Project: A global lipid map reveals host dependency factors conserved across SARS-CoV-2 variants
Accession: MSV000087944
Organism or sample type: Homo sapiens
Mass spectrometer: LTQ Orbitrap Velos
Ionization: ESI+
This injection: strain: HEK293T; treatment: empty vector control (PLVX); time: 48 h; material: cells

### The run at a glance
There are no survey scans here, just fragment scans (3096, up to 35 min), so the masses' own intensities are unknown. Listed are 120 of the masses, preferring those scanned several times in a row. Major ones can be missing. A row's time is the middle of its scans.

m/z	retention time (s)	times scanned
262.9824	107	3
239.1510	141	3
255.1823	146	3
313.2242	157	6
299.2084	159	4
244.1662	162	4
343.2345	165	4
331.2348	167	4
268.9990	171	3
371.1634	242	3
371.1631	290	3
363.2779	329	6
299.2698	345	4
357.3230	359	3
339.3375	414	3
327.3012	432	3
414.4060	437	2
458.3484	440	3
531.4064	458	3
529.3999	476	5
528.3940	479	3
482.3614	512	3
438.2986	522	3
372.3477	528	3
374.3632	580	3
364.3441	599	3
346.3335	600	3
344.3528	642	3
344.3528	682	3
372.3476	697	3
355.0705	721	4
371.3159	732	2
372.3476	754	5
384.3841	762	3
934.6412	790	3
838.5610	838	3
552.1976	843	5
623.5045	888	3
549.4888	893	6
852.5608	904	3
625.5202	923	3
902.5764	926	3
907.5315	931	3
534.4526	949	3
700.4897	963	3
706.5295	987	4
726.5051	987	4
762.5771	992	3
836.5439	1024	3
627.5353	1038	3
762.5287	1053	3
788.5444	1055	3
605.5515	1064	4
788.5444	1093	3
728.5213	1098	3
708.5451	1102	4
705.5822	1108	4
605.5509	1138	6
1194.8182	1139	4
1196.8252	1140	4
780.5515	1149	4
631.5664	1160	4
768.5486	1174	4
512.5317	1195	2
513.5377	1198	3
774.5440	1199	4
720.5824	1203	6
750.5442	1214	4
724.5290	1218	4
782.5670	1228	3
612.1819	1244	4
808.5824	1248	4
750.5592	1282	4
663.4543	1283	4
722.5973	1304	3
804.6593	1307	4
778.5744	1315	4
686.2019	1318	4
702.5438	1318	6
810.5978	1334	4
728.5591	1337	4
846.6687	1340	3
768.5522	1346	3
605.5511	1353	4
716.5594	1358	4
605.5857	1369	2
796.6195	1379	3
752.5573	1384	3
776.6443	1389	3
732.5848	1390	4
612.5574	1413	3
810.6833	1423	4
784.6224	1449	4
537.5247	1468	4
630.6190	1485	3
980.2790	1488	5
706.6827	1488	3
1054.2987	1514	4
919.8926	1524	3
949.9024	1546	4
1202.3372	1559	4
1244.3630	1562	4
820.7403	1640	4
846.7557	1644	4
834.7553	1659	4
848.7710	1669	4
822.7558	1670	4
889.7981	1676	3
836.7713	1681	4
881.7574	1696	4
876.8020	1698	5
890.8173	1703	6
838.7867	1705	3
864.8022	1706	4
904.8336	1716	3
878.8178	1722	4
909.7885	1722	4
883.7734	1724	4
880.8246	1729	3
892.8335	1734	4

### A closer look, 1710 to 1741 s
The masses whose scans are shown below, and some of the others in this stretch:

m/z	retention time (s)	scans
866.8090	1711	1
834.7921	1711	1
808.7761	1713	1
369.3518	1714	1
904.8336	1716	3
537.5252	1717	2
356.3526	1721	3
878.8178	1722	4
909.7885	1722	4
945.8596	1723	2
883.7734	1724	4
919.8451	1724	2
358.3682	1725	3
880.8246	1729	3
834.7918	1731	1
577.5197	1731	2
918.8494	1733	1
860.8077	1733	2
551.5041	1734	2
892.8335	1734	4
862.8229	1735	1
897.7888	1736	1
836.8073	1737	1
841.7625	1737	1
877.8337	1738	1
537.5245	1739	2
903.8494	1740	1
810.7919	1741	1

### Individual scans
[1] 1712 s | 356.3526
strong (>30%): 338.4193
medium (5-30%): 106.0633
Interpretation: Ion formula C22H46NO2+; adduct and structure open. Much of the strong signal is not assigned to this ion.

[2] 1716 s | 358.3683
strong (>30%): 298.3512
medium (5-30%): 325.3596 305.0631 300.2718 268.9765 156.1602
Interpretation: Ion formula probably C22H48NO2+. Much of the strong signal is not assigned to this ion.

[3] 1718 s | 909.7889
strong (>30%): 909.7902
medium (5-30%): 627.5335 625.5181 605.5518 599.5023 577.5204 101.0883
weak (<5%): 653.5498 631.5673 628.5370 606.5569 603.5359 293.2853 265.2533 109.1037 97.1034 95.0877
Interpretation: Ion C57H106NaO6+, likely [M+Na]+ of C57H106O6; structure open. Confidence 0.93. Class: Glycerolipids.
Fragment ions:
  909.7902: C57H106NaO6+ precursor
  653.5498: C41H74NaO4+
  631.5673: C41H75O4+
  625.5181: C39H70NaO4+
  605.5518: C39H73O4+
  603.5359: C39H71O4+
  577.5204: C37H69O4+
  293.2853: C20H37O+
  265.2533: C18H33O+

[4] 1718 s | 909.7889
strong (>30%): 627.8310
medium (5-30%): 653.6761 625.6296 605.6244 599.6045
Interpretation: Ion formula C57H106NaO6+; adduct and structure open. A better scan would help confirm this.

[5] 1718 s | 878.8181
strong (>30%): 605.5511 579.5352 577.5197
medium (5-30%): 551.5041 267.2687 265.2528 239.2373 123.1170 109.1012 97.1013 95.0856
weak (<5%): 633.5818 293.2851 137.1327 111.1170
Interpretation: Lipid: TG 52:1 (C55H104O6, [M+NH4]+).
Fragment ions:
  633.5818: C41H77O4+
  605.5511: C39H73O4+
  579.5352: C37H71O4+
  577.5197: C37H69O4+
  551.5041: C35H67O4+
  293.2851: C20H37O+
  267.2687: C18H35O+
  265.2528: C18H33O+
  239.2373: C16H31O+
  137.1327: C10H17+
  123.1170: C9H15+
  111.1170: C8H15+
  109.1012: C8H13+
  97.1013: C7H13+
  95.0856: C7H11+

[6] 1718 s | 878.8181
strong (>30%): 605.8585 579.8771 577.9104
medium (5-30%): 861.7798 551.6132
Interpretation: Ion formula probably C55H108NO6+. A better scan would help confirm this. Much of the strong signal is not assigned to this ion.

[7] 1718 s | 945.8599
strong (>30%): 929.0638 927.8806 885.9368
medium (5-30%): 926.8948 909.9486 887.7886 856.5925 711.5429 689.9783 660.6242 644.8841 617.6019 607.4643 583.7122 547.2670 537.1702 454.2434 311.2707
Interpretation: Ion formula probably C59H113N2O6+. Another ion of the same compound would help confirm this. Much of the strong signal is not assigned to this ion.

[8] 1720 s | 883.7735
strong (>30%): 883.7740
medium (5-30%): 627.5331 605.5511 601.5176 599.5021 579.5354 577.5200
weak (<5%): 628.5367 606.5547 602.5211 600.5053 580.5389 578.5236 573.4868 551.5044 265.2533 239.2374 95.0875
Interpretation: Elutes with scan 5, and the two masses fit one molecule, C55H104O6, as [M+NH4]+ there and [M+Na]+ here. The ion is then C55H104NaO6+.
Fragment ions:
  883.7740: C55H104NaO6+ precursor
  627.5331: C39H72NaO4+
  601.5176: C37H70NaO4+
  599.5021: C37H68NaO4+
  577.5200: C37H69O4+
  551.5044: C35H67O4+
  265.2533: C18H33O+
  239.2374: C16H31O+

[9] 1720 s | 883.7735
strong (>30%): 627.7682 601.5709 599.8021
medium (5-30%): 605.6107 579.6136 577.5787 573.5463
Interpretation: Elutes with scan 5, and together they fit one molecule, C55H104O6, as [M+NH4]+ there and [M+Na]+ here. So this ion is probably C55H104NaO6+.

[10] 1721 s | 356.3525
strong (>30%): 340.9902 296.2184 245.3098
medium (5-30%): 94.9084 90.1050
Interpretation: Ion formula C22H46NO2+; adduct and structure open. Much of the strong signal is not assigned to this ion.

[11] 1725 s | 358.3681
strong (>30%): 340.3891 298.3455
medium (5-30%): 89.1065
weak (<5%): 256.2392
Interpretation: Ion formula C22H48NO2+; adduct and structure open. Much of the strong signal is not assigned to this ion.

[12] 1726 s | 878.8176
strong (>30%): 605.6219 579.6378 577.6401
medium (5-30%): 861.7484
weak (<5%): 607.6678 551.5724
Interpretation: Ion formula probably C55H108NO6+. A better scan would help confirm this.

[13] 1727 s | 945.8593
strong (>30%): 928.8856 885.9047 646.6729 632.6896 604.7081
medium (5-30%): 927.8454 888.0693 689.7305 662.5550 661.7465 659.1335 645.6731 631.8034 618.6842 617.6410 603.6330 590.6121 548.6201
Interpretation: Ion formula probably C59H113N2O6+. Another ion of the same compound would help confirm this.

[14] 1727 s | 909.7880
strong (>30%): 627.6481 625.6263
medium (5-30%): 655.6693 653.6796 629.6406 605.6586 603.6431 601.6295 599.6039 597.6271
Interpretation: Ion formula C57H106NaO6+; adduct and structure open. Confidence 0.97. Class: Glycerolipids. A better scan would help confirm this.
Fragment ions:
  653.6796: C43H89O3+
  625.6263: C42H82NaO+
  605.6586: C42H85O+
  603.6431: C42H83O+
  601.6295: C42H81O+

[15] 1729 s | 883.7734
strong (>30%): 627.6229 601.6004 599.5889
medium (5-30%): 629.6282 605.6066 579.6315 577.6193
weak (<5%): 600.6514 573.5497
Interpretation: Comes out with scan 5, and together they fit one molecule, C55H104O6, as [M+NH4]+ there and [M+Na]+ here. That would make the ion C55H104NaO6+.

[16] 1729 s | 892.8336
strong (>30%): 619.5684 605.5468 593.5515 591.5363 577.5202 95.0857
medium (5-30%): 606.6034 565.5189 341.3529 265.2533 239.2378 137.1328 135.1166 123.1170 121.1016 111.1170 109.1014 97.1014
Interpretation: [M+NH4]+ of TG 53:1, C56H106O6 (rule-based lipid annotation).
Fragment ions:
  619.5684: C40H75O4+
  593.5515: C38H73O4+
  591.5363: C38H71O4+
  577.5202: C37H69O4+
  565.5189: C36H69O4+
  265.2533: C18H33O+
  239.2378: C16H31O+
  137.1328: C10H17+
  135.1166: C10H15+
  123.1170: C9H15+
  121.1016: C9H13+
  111.1170: C8H15+
  109.1014: C8H13+
  97.1014: C7H13+
  95.0857: C7H11+

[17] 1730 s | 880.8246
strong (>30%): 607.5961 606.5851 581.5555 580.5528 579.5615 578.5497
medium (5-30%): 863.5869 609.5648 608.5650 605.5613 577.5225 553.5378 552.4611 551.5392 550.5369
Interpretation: Ion formula probably C55H108NO6+. The selected precursor is its M+2 isotope peak.

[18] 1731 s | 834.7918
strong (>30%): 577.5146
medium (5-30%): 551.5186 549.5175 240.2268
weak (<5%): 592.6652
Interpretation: Ion formula probably C53H104NO5+. A better scan would help confirm this.

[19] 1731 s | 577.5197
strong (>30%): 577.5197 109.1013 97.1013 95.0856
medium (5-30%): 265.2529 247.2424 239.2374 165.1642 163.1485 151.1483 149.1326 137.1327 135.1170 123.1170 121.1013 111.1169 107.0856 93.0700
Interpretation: Ion formula C37H69O4+; adduct and structure open. Confidence 1.00. Class: Glycerolipids.
Fragment ions:
  577.5197: C37H69O4+ precursor
  265.2529: C18H33O+
  247.2424: C18H31+
  239.2374: C16H31O+
  165.1642: C12H21+
  163.1485: C12H19+
  151.1483: C11H19+
  149.1326: C11H17+
  137.1327: C10H17+
  135.1170: C10H15+
  123.1170: C9H15+
  121.1013: C9H13+
  111.1169: C8H15+
  109.1013: C8H13+
  107.0856: C8H11+
  97.1013: C7H13+
  95.0856: C7H11+
  93.0700: C7H9+

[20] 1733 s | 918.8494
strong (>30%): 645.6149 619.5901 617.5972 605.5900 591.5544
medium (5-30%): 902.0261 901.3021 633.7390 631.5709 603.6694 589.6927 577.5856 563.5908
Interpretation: Ion formula probably C58H112NO6+.

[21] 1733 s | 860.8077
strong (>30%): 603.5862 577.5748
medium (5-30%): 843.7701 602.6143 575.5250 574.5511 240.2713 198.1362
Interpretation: Ion formula probably C55H106NO5+. A better scan would help confirm this.

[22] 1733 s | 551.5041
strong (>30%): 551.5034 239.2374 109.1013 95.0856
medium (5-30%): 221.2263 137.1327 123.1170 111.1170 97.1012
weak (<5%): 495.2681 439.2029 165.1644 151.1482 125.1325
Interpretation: Ion formula C35H67O4+; adduct and structure open. Confidence 1.00. Class: Glycerolipids.
Fragment ions:
  551.5034: C35H67O4+ precursor
  239.2374: C16H31O+
  221.2263: C16H29+
  165.1644: C12H21+
  151.1482: C11H19+
  137.1327: C10H17+
  125.1325: C9H17+
  123.1170: C9H15+
  111.1170: C8H15+
  109.1013: C8H13+
  97.1012: C7H13+
  95.0856: C7H11+

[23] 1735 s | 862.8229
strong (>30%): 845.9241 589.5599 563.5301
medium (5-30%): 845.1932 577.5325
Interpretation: Ion formula C55H108NO5+; adduct and structure open.

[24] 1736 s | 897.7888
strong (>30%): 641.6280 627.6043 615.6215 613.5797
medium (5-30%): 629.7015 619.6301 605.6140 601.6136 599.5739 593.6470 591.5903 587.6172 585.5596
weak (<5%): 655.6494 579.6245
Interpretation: Elutes with scan 16, and the two masses fit one molecule, C56H106O6, as [M+NH4]+ there and [M+Na]+ here. That would make the ion C56H106NaO6+.
Fragment ions:
  627.6043: C41H80NaO2+
  613.5797: C38H77O5+
  599.5739: C39H76NaO2+

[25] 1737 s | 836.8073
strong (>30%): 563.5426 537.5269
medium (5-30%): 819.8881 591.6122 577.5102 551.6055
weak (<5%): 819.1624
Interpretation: Ion formula probably C53H106NO5+.
Fragment ions:
  563.5426: C37H71O3+
  537.5269: C35H69O3+

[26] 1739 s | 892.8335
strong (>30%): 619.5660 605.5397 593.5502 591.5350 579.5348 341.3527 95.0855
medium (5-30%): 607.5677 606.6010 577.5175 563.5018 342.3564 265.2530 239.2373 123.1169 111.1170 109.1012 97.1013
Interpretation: Ion formula C56H110NO6+; adduct and structure open. Confidence 1.00. Class: Glycerolipids.
Fragment ions:
  619.5660: C40H75O4+
  607.5677: C39H75O4+
  605.5397: C38H71NO4+•
  593.5502: C38H73O4+
  591.5350: C38H71O4+
  579.5348: C37H71O4+
  265.2530: C18H33O+
  239.2373: C16H31O+
  123.1169: C9H15+
  111.1170: C8H15+
  109.1012: C8H13+
  97.1013: C7H13+
  95.0855: C7H11+

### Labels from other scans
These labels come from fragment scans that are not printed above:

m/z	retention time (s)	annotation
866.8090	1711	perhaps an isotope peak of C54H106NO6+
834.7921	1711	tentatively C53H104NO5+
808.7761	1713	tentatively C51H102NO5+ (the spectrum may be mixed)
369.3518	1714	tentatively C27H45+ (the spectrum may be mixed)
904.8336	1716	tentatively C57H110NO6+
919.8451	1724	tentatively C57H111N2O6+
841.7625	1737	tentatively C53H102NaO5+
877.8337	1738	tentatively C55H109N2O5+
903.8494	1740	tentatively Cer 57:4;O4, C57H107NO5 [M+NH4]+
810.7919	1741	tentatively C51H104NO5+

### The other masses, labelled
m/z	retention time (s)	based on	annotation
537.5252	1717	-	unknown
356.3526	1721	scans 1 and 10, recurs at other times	probably C22H46NO2+ (the spectrum may be mixed) (perhaps background, or a peak's tail)
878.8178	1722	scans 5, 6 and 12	TG 52:1, C55H104O6 [M+NH4]+
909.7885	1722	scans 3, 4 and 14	probably C57H106O6 [M+Na]+
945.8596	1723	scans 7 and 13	tentatively C59H113N2O6+ (the spectrum may be mixed)
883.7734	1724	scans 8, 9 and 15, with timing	probably [M+Na]+ of the molecule that gives 878.8178 (TG 52:1)
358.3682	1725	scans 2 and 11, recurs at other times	tentatively C22H48NO2+ (the spectrum may be mixed) (perhaps background, or a peak's tail)
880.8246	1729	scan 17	perhaps an isotope peak of C55H108NO6+
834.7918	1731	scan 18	tentatively C53H104NO5+
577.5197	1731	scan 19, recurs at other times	C37H69O4+ (perhaps background, or a peak's tail)
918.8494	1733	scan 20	tentatively C58H112NO6+
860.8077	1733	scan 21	tentatively C55H106NO5+
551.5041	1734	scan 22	C35H67O4+
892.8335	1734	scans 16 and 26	TG 53:1, C56H106O6 [M+NH4]+
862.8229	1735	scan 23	probably C55H108NO5+
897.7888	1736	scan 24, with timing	probably [M+Na]+ of the molecule that gives 892.8335 (TG 53:1)
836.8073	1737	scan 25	tentatively C53H106NO5+
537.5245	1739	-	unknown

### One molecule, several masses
- At 1722 s, 2 masses probably come from one molecule, TG 52:1 (C55H104O6): 878.8178 [M+NH4]+ and 883.7734 [M+Na]+.
- At 1734 s, 2 masses probably come from one molecule, TG 53:1 (C56H106O6): 892.8335 [M+NH4]+ and 897.7888 [M+Na]+.